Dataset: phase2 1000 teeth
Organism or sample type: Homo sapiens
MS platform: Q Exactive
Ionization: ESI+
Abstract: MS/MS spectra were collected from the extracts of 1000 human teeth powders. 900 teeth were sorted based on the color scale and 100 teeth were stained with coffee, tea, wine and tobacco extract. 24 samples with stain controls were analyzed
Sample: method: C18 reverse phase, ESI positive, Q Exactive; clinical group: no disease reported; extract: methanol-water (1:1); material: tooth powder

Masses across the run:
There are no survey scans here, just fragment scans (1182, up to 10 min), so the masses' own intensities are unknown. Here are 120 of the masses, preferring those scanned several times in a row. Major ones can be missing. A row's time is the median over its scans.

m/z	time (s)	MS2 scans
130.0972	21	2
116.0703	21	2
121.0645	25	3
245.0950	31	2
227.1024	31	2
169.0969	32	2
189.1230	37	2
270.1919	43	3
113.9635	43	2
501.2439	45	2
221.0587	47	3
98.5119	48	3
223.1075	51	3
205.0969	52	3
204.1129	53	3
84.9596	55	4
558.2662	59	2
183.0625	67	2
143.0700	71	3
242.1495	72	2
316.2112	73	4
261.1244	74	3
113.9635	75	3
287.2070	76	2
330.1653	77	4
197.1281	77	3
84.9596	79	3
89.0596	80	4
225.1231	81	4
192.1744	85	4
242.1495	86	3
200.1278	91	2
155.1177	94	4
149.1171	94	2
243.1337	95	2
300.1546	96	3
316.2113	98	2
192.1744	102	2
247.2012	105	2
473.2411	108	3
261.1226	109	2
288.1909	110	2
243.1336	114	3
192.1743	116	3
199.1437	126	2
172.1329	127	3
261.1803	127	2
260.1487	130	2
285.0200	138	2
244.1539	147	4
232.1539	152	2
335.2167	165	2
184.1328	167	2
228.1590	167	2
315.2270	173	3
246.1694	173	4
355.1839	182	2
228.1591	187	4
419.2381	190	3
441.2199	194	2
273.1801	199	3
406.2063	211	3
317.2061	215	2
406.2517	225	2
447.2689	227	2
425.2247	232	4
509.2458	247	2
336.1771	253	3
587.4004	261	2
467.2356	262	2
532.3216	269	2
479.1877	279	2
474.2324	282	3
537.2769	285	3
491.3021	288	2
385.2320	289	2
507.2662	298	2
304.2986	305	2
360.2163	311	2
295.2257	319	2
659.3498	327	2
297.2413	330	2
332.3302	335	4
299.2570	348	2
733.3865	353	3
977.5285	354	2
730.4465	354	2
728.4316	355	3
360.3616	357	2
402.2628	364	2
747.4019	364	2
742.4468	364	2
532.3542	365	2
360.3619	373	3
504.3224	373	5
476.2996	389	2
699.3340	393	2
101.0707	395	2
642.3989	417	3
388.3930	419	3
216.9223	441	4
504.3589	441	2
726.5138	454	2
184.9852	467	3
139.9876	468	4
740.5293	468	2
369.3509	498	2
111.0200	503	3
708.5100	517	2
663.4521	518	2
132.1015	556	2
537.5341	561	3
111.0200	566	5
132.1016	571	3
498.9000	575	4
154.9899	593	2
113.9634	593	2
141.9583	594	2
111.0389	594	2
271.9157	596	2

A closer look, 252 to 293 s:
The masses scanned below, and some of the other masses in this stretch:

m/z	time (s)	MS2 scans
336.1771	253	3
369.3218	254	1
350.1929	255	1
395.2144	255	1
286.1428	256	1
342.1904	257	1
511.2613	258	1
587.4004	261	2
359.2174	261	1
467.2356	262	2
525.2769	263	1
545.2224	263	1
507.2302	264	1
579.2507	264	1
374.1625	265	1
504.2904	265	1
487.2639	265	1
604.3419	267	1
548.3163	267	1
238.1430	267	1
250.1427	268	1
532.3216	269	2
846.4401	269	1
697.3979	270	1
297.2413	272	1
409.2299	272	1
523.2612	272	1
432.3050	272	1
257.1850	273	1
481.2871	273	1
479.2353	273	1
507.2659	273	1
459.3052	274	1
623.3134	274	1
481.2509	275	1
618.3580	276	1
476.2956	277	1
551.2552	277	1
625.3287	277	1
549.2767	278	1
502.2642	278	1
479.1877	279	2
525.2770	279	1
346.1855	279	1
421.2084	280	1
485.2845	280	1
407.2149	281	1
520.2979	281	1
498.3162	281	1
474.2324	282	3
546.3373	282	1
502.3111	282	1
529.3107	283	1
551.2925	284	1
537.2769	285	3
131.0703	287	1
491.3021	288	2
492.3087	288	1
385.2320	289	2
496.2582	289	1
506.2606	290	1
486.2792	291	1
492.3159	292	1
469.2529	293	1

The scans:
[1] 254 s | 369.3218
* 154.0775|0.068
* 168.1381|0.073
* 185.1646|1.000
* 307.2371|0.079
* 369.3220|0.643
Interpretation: Possibly a dimer of the ion at 185.1646. Low-mass fragments fit 168.1381 C10H18NO+. Formula candidates: C20H41N4O2+ 0.33. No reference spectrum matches.

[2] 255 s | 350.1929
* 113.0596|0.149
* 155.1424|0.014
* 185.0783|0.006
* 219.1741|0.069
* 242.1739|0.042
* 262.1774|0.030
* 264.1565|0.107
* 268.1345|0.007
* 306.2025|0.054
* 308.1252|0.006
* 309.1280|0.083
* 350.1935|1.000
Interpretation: Losses from the precursor: CO2 to 306.2025. Low-mass fragments fit 113.0596 C6H9O2+. Formula: undetermined. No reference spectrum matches.

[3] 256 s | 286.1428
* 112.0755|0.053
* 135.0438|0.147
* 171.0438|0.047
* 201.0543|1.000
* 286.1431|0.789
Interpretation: Piperine, C17H19NO3, [M+H]+, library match (level 2). SMILES O=C(C=CC=Cc1ccc2c(c1)OCO2)N1CCCCC1 Stereochemistry is not determined.
Peaks:
112.0755: C6H10NO+ (*C(=O)N1CCCCC1)
135.0438: C8H7O2+ (C9H13NO lost)
171.0438: C11H7O2+ (C6H13NO lost)
201.0543: C12H9O3+ (*C(=O)C=CC=Cc1ccc2c(c1)OCO2)
286.1431: C17H20NO3+ (precursor)

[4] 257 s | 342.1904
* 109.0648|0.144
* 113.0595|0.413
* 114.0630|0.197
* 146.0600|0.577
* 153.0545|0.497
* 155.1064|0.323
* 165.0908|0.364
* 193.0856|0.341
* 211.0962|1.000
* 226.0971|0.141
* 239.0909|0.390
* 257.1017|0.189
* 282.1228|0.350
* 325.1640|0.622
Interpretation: The ion is C17H28NO6+. (p = 0.95).
Peaks:
109.0648: C7H9O+
113.0595: C6H9O2+
153.0545: C8H9O3+ (C9H19NO3 lost)
155.1064: C9H15O2+ (C8H13NO4 lost)
165.0908: C10H13O2+ (C7H15NO4 lost)
193.0856: C11H13O3+ (C6H15NO3 lost)
211.0962: C11H15O4+ (C6H13NO2 lost)
239.0909: C12H15O5+ (C5H13NO lost)
257.1017: C12H17O6+ (C5H11N lost)
325.1640: C17H25O6+ (NH3 lost)

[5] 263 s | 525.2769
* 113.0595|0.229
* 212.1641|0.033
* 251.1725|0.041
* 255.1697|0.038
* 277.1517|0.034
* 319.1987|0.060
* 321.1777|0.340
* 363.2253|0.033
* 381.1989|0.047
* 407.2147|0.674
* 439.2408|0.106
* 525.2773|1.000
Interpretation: C24H42N2NaO9+; most likely C24H42N2O9 as [M+Na]+. No structure assigned. (p = 0.99).
Peaks:
113.0595: C6H9O2+
212.1641: C12H22NO2+
251.1725: C12H24N2NaO2+
255.1697: C13H23N2O3+
277.1517: C13H22N2NaO3+
319.1987: C16H28N2NaO3+
321.1777: C15H26N2NaO4+
363.2253: C18H32N2NaO4+ (C6H10O5 lost)
381.1989: C17H30N2NaO6+ (C7H12O3 lost)
407.2147: C19H32N2NaO6+ (C5H10O3 lost)
439.2408: C20H36N2NaO7+ (C4H6O2 lost)
525.2773: C24H42N2NaO9+ (precursor)

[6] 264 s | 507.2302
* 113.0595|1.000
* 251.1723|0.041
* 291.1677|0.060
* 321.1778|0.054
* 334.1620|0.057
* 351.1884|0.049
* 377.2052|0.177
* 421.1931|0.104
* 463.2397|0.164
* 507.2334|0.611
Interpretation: Tentative composition C23H36N2NaO9+. Another ion of the same compound would help confirm this. (p = 0.86).
Peaks:
113.0595: C6H9O2+
251.1723: C12H24N2NaO2+
291.1677: C14H24N2NaO3+
321.1778: C15H26N2NaO4+ (C8H10O5 lost)
334.1620: C16H25NNaO5+ (C7H11NO4 lost)
351.1884: C16H28N2NaO5+ (C7H8O4 lost)
421.1931: C19H30N2NaO7+ (C4H6O2 lost)
463.2397: C22H36N2NaO7+ (CO2 lost)
507.2334: C23H36N2NaO9+ (precursor)

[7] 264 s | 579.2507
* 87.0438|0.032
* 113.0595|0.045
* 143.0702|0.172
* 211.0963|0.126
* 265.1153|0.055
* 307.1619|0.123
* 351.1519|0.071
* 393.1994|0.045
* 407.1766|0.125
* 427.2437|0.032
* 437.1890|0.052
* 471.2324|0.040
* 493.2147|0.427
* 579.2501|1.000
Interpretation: Low-mass fragments fit 143.0702 C7H11O3+, 113.0595 C6H9O2+, 87.0438 C4H7O2+. Formula: undetermined. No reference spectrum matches.

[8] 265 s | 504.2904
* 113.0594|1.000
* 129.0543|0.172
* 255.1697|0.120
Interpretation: C23H42N3O9+; most likely C23H38N2O9 as [M+NH4]+. No structure assigned. (p = 0.99). Likely class: Carboxylic acids and derivatives.
Peaks:
113.0594: C6H9O2+
129.0543: C6H9O3+
255.1697: C13H23N2O3+

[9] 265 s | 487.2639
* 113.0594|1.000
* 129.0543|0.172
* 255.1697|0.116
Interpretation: Appears at about the same time as scan 8, and the two masses fit one molecule, C23H38N2O9, as [M+NH4]+ there and [M+H]+ here. The ion is then C23H39N2O9+.
Peaks:
113.0594: C6H9O2+
129.0543: C6H9O3+
255.1697: C13H23N2O3+

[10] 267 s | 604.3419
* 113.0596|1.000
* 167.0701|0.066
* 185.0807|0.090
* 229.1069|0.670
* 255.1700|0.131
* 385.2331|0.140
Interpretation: Low-mass fragments fit 113.0596 C6H9O2+. Formula candidates: C28H50N3O11+ 0.11. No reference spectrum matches.

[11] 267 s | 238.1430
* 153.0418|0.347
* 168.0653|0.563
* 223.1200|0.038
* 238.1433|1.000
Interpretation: C13H20NO3+; most likely C13H19NO3 as [M+H]+. No structure assigned. (p = 0.92).
Peaks:
153.0418: C7H7NO3+•
168.0653: C8H10NO3+ (C5H10 lost)
238.1433: C13H20NO3+ (precursor)

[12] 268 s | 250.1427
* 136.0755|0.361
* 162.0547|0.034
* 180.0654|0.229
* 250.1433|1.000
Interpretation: The ion is C14H20NO3+. (p = 1.00).
Peaks:
136.0755: C8H10NO+ (C6H10O2 lost)
162.0547: C9H8NO2+ (C5H12O lost)
180.0654: C9H10NO3+ (C5H10 lost)
250.1433: C14H20NO3+ (precursor)

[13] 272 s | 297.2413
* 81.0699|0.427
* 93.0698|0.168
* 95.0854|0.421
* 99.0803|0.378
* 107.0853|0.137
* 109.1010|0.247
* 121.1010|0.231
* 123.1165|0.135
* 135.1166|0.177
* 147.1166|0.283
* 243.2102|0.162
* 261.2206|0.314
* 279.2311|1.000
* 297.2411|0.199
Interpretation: The ion is C18H33O3+. (p = 1.00).
Peaks:
81.0699: C6H9+
93.0698: C7H9+
95.0854: C7H11+
99.0803: C6H11O+ (C12H22O2 lost)
107.0853: C8H11+ (C10H22O3 lost)
109.1010: C8H13+ (C10H20O3 lost)
121.1010: C9H13+ (C9H20O3 lost)
123.1165: C9H15+ (C9H18O3 lost)
135.1166: C10H15+ (C8H18O3 lost)
147.1166: C11H15+
243.2102: C18H27+ (3 H2O lost)
261.2206: C18H29O+ (2 H2O lost)
279.2311: C18H31O2+ (H2O lost)
297.2411: C18H33O3+ (precursor)

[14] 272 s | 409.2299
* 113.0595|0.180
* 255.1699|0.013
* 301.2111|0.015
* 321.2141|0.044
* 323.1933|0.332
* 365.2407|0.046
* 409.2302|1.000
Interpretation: C19H34N2NaO6+; most likely C19H34N2O6 as [M+Na]+. No structure assigned. (p = 0.95).
Peaks:
113.0595: C6H9O2+
255.1699: C13H23N2O3+ (C6H11NaO3 lost)
301.2111: C15H29N2O4+ (C4H5NaO2 lost)
321.2141: C16H30N2NaO3+ (C3H4O3 lost)
323.1933: C15H28N2NaO4+ (C4H6O2 lost)
365.2407: C18H34N2NaO4+ (CO2 lost)
409.2302: C19H34N2NaO6+ (precursor)

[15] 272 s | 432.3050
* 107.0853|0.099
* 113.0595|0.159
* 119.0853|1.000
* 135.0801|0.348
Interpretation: Low-mass fragments fit 135.0801 C9H11O+, 119.0853 C9H11+, 113.0595 C6H9O2+, 107.0853 C8H11+. Formula candidates: C21H42N3O6+ 0.18. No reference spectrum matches.

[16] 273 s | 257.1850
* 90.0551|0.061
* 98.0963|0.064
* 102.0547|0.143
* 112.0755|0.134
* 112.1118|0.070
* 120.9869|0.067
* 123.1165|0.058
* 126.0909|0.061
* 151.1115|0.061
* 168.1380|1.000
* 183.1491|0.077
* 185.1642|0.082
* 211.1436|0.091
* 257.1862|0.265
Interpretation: C13H25N2O3+; most likely C13H24N2O3 as [M+H]+. No structure assigned. (p = 0.91).
Peaks:
90.0551: C3H8NO2+ (C10H17NO lost)
98.0963: C6H12N+ (C7H13NO3 lost)
102.0547: C4H8NO2+ (C9H17NO lost)
112.0755: C6H10NO+ (C7H15NO2 lost)
112.1118: C7H14N+ (C6H11NO3 lost)
123.1165: C9H15+ (C4H10N2O3 lost)
126.0909: C7H12NO+ (C6H13NO2 lost)
151.1115: C10H15O+ (C3H10N2O2 lost)
168.1380: C10H18NO+ (C3H7NO2 lost)
183.1491: C10H19N2O+ (C3H6O2 lost)
185.1642: C10H21N2O+ (C3H4O2 lost)
211.1436: C11H19N2O2+ (C2H6O lost)
257.1862: C13H25N2O3+ (precursor)

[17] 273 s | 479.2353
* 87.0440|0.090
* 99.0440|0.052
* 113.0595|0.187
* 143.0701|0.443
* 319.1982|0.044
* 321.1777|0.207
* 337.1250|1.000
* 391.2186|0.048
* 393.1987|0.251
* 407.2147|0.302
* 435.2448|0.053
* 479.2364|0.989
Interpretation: Tentative composition C24H35N2O8+. Another ion of the same compound would help confirm this.

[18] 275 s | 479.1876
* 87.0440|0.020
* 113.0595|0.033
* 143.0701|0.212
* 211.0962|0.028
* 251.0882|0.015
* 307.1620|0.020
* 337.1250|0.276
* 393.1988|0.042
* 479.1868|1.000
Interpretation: C22H32NaO10+; most likely C22H32O10 as [M+Na]+. No structure assigned. (p = 0.97).
Peaks:
87.0440: C4H7O2+
113.0595: C6H9O2+
143.0701: C7H11O3+
211.0962: C11H15O4+
251.0882: C11H16NaO5+
337.1250: C15H22NaO7+ (C7H10O3 lost)
479.1868: C22H32NaO10+ (precursor)
Ranked candidates for C22H32O10 [M+Na]+:
C=C(C)C(=O)OCC(O)COC(=O)C1CCCCC1C(=O)OCC(O)COC(=O)C(=C)C: 8%
C=C(C)C(=O)OCC(O)COC(=O)C1CCC(C(=O)OCC(O)COC(=O)C(=C)C)CC1: 4%
C=C(C)C(=O)OCC(O)COC(=O)C(=C)CC(C)(C)C(=O)OCC(O)COC(=O)C(=C)C: 3%
none of these: 85%

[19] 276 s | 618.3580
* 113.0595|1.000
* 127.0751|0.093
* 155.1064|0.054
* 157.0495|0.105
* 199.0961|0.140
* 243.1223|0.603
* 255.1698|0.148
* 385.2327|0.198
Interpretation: Low-mass fragments fit 157.0495 C7H9O4+, 155.1064 C9H15O2+, 127.0751 C7H11O2+, 113.0595 C6H9O2+. Formula: undetermined. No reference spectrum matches.

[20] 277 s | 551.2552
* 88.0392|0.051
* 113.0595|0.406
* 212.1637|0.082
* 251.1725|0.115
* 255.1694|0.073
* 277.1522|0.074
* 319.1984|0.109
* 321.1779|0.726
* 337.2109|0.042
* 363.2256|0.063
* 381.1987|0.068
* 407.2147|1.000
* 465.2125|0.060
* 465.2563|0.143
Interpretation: Losses from the precursor: C3H2O3 to 465.2563. Low-mass fragments fit 113.0595 C6H9O2+, 88.0392 C3H6NO2+. Formula: undetermined. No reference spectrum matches.

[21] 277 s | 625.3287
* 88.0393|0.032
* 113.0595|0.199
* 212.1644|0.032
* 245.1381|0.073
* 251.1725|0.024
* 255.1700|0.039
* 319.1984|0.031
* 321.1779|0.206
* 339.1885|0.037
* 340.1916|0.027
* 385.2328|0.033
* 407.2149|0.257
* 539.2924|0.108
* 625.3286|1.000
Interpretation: Low-mass fragments fit 113.0595 C6H9O2+, 88.0393 C3H6NO2+. Formula: undetermined. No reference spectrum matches.

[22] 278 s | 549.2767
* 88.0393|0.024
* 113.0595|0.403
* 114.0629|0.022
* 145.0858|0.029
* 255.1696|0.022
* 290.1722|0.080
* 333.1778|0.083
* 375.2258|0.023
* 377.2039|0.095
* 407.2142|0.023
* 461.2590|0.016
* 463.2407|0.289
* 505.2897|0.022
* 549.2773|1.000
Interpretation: Low-mass fragments fit 145.0858 C7H13O3+, 113.0595 C6H9O2+, 88.0393 C3H6NO2+. Formula candidates: C26H42N2NaO9+ 0.30. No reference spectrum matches.

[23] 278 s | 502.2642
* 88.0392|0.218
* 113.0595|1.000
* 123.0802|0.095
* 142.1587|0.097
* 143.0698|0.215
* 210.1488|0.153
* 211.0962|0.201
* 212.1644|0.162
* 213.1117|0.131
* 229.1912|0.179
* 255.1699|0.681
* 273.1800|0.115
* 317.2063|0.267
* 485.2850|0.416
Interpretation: Low-mass fragments fit 143.0698 C7H11O3+, 142.1587 C9H20N+, 123.0802 C8H11O+, 113.0595 C6H9O2+, 88.0392 C3H6NO2+. Formula: undetermined. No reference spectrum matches.

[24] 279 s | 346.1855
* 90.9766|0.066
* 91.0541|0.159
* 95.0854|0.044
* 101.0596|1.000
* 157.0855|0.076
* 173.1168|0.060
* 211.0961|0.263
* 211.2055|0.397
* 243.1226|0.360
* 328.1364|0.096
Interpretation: Tentative composition C16H28NO7+. (p = 0.64).
Peaks:
91.0541: C7H7+
95.0854: C7H11+
101.0596: C5H9O2+
157.0855: C8H13O3+ (C8H15NO4 lost)
173.1168: C9H17O3+ (C7H11NO4 lost)
211.0961: C11H15O4+ (C5H13NO3 lost)
211.2055: C14H27O+ (C2HNO6 lost)
243.1226: C12H19O5+ (C4H9NO2 lost)

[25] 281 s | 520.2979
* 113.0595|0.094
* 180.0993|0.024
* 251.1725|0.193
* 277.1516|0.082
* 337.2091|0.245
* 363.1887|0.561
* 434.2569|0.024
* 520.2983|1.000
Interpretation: Tentative composition C25H43N3NaO7+. (p = 0.68).
Peaks:
113.0595: C6H9O2+
180.0993: C8H15NNaO2+
251.1725: C12H24N2NaO2+
277.1516: C13H22N2NaO3+
337.2091: C16H30N2NaO4+ (C9H13NO3 lost)
363.1887: C17H28N2NaO5+ (C8H15NO2 lost)
520.2983: C25H43N3NaO7+ (precursor)

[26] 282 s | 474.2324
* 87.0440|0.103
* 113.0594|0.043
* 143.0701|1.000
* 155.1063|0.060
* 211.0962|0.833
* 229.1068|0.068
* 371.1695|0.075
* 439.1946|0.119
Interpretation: Comes out with scan 18, and the two masses fit one molecule, C22H32O10, as [M+Na]+ there and [M+NH4]+ here. The ion is then C22H36NO10+.
Peaks:
87.0440: C4H7O2+
113.0594: C6H9O2+
143.0701: C7H11O3+
155.1063: C9H15O2+
211.0962: C11H15O4+
229.1068: C11H17O5+
371.1695: C18H27O8+ (C4H9NO2 lost)
439.1946: C22H31O9+ (H2O + NH3 lost)
Ranked candidates for C22H32O10 [M+NH4]+:
C=C(C)C(=O)OCC(O)COC(=O)C1CCCCC1C(=O)OCC(O)COC(=O)C(=C)C: 17%
C=C(C)C(=O)OCC(O)COC(=O)C1CCC(C(=O)OCC(O)COC(=O)C(=C)C)CC1: 12%
C=C(C)C(=O)OCC(O)COC(=O)C(=C)CC(C)(C)C(=O)OCC(O)COC(=O)C(=C)C: 9%
none of these: 62%

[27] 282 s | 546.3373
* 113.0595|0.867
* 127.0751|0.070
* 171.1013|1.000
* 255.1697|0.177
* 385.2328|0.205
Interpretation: Tentative composition C26H48N3O9+. (p = 0.51).
Peaks:
113.0595: C6H9O2+
127.0751: C7H11O2+
171.1013: C9H15O3+
255.1697: C13H23N2O3+
385.2328: C19H33N2O6+ (C7H15NO3 lost)

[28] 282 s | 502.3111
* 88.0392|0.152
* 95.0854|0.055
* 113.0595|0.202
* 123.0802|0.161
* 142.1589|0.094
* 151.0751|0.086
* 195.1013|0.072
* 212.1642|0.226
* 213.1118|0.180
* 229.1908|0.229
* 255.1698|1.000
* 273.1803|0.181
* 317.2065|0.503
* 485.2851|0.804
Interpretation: The ion is C24H44N3O8+. (p = 0.94).
Peaks:
88.0392: C3H6NO2+
95.0854: C7H11+
113.0595: C6H9O2+
123.0802: C8H11O+
142.1589: C9H20N+
151.0751: C9H11O2+
195.1013: C11H15O3+
212.1642: C12H22NO2+
213.1118: C11H17O4+
229.1908: C12H25N2O2+
255.1698: C13H23N2O3+
273.1803: C13H25N2O4+
317.2065: C15H29N2O5+ (C9H15NO3 lost)
485.2851: C24H41N2O8+ (NH3 lost)

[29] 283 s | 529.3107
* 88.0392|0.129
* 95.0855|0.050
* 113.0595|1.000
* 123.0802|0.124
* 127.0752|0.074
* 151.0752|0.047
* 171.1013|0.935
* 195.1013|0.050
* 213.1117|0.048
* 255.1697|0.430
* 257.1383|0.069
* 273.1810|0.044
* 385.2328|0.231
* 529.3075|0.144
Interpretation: Tentative composition C26H45N2O9+. (p = 0.51).
Peaks:
88.0392: C3H6NO2+
95.0855: C7H11+
113.0595: C6H9O2+
123.0802: C8H11O+
127.0752: C7H11O2+
151.0752: C9H11O2+
171.1013: C9H15O3+
195.1013: C11H15O3+
213.1117: C11H17O4+
255.1697: C13H23N2O3+
257.1383: C13H21O5+
273.1810: C13H25N2O4+
385.2328: C19H33N2O6+ (C7H12O3 lost)
529.3075: C26H45N2O9+ (precursor)

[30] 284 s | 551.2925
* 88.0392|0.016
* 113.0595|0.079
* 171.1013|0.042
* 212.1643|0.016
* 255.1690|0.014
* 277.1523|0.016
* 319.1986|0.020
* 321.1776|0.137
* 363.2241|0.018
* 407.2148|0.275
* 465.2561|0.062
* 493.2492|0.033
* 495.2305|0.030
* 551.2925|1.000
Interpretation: C26H44N2NaO9+; most likely C26H44N2O9 as [M+Na]+. No structure assigned. (p = 0.95).
Peaks:
88.0392: C3H6NO2+
113.0595: C6H9O2+
171.1013: C9H15O3+
212.1643: C12H22NO2+
255.1690: C13H23N2O3+
277.1523: C13H22N2NaO3+
319.1986: C16H28N2NaO3+
321.1776: C15H26N2NaO4+
363.2241: C18H32N2NaO4+ (C8H12O5 lost)
407.2148: C19H32N2NaO6+ (C7H12O3 lost)
465.2561: C22H38N2NaO7+ (C4H6O2 lost)
493.2492: C23H38N2NaO8+ (C3H6O lost)
495.2305: C22H36N2NaO9+ (C4H8 lost)
551.2925: C26H44N2NaO9+ (precursor)

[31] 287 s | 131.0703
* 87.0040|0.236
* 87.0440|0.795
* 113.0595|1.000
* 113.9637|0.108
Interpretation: C6H11O3+; most likely C6H10O3 as [M+H]+. No structure assigned. (p = 0.94).
Peaks:
87.0440: C4H7O2+ (C2H4O lost)
113.0595: C6H9O2+ (H2O lost)
Ranked candidates for C6H10O3 [M+H]+:
(Hydroxyethyl)methacrylate, C=C(C)C(=O)OCCO: 18%
none of these: 82%

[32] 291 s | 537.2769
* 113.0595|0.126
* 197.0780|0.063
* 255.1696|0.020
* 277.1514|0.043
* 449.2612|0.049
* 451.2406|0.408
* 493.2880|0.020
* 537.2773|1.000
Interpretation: C25H42N2NaO9+; most likely C25H42N2O9 as [M+Na]+. No structure assigned. (p = 0.94).
Peaks:
113.0595: C6H9O2+
197.0780: C8H14NaO4+
255.1696: C13H23N2O3+
277.1514: C13H22N2NaO3+
449.2612: C22H38N2NaO6+ (C3H4O3 lost)
451.2406: C21H36N2NaO7+ (C4H6O2 lost)
493.2880: C24H42N2NaO7+ (CO2 lost)
537.2773: C25H42N2NaO9+ (precursor)

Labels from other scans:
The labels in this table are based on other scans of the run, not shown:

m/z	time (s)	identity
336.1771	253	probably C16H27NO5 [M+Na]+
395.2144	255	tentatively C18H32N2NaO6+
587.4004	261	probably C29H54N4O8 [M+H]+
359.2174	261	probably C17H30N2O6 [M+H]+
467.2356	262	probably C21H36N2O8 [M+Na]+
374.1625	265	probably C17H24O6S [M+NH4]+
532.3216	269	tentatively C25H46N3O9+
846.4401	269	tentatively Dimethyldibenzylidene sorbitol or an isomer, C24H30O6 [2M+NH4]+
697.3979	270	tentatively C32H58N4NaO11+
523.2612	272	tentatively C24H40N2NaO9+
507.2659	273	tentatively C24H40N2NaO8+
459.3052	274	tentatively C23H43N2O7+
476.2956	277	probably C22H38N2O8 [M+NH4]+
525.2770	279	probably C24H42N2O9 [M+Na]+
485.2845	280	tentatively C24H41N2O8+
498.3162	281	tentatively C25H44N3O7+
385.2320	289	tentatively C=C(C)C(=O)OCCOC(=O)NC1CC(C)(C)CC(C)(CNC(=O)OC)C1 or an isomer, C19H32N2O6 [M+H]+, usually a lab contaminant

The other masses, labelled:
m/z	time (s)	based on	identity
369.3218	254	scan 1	not assigned
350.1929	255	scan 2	not assigned
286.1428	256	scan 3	putatively Piperine, C17H19NO3 [M+H]+
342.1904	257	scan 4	C17H28NO6+
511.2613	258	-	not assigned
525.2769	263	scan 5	probably C24H42N2O9 [M+Na]+
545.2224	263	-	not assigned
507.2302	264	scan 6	tentatively C23H36N2NaO9+
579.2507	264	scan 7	not assigned
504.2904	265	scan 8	probably C23H38N2O9 [M+NH4]+
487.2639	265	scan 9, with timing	probably [M+H]+ of the molecule that gives 504.2904 (C23H38N2O9)
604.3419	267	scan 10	not assigned
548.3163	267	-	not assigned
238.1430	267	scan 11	probably C13H19NO3 [M+H]+
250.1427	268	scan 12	C14H20NO3+
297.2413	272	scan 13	C18H33O3+
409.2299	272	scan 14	probably C19H34N2O6 [M+Na]+
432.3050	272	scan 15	not assigned
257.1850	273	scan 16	probably C13H24N2O3 [M+H]+
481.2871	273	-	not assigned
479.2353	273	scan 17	tentatively C24H35N2O8+
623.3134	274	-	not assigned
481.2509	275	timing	probably [M+Na]+ of the molecule that gives 476.2956 (C22H38N2O8)
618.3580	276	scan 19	not assigned
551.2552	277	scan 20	not assigned
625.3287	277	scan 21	not assigned
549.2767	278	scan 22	not assigned
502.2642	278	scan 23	not assigned
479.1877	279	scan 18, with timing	probably [M+Na]+ of the molecule that gives 474.2324 (C22H32O10)
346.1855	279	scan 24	tentatively C16H28NO7+
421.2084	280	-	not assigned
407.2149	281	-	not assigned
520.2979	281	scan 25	tentatively C25H43N3NaO7+
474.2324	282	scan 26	probably C22H32O10 [M+NH4]+
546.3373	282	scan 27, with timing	probably [M+NH4]+ of the molecule that gives 551.2925 (C26H44N2O9)
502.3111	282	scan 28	C24H44N3O8+
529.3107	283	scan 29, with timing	probably [M+H]+ of the molecule that gives 551.2925 (C26H44N2O9)
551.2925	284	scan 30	probably C26H44N2O9 [M+Na]+
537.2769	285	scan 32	probably C25H42N2O9 [M+Na]+
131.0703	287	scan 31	probably C6H10O3 [M+H]+
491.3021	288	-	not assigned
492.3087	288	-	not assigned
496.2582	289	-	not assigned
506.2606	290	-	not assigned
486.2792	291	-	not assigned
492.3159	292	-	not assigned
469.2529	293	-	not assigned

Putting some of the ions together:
- At 265 s, 2 masses probably come from one molecule, C23H38N2O9: 504.2904 [M+NH4]+ and 487.2639 [M+H]+.
- At 277 s, 2 masses probably come from one molecule, C22H38N2O8: 476.2956 [M+NH4]+ and 481.2509 [M+Na]+.
- At 282 s, 2 masses probably come from one molecule, C22H32O10: 474.2324 [M+NH4]+ and 479.1877 [M+Na]+.
- At 284 s, 3 masses probably come from one molecule, C26H44N2O9: 551.2925 [M+Na]+, 529.3107 [M+H]+ and 546.3373 [M+NH4]+.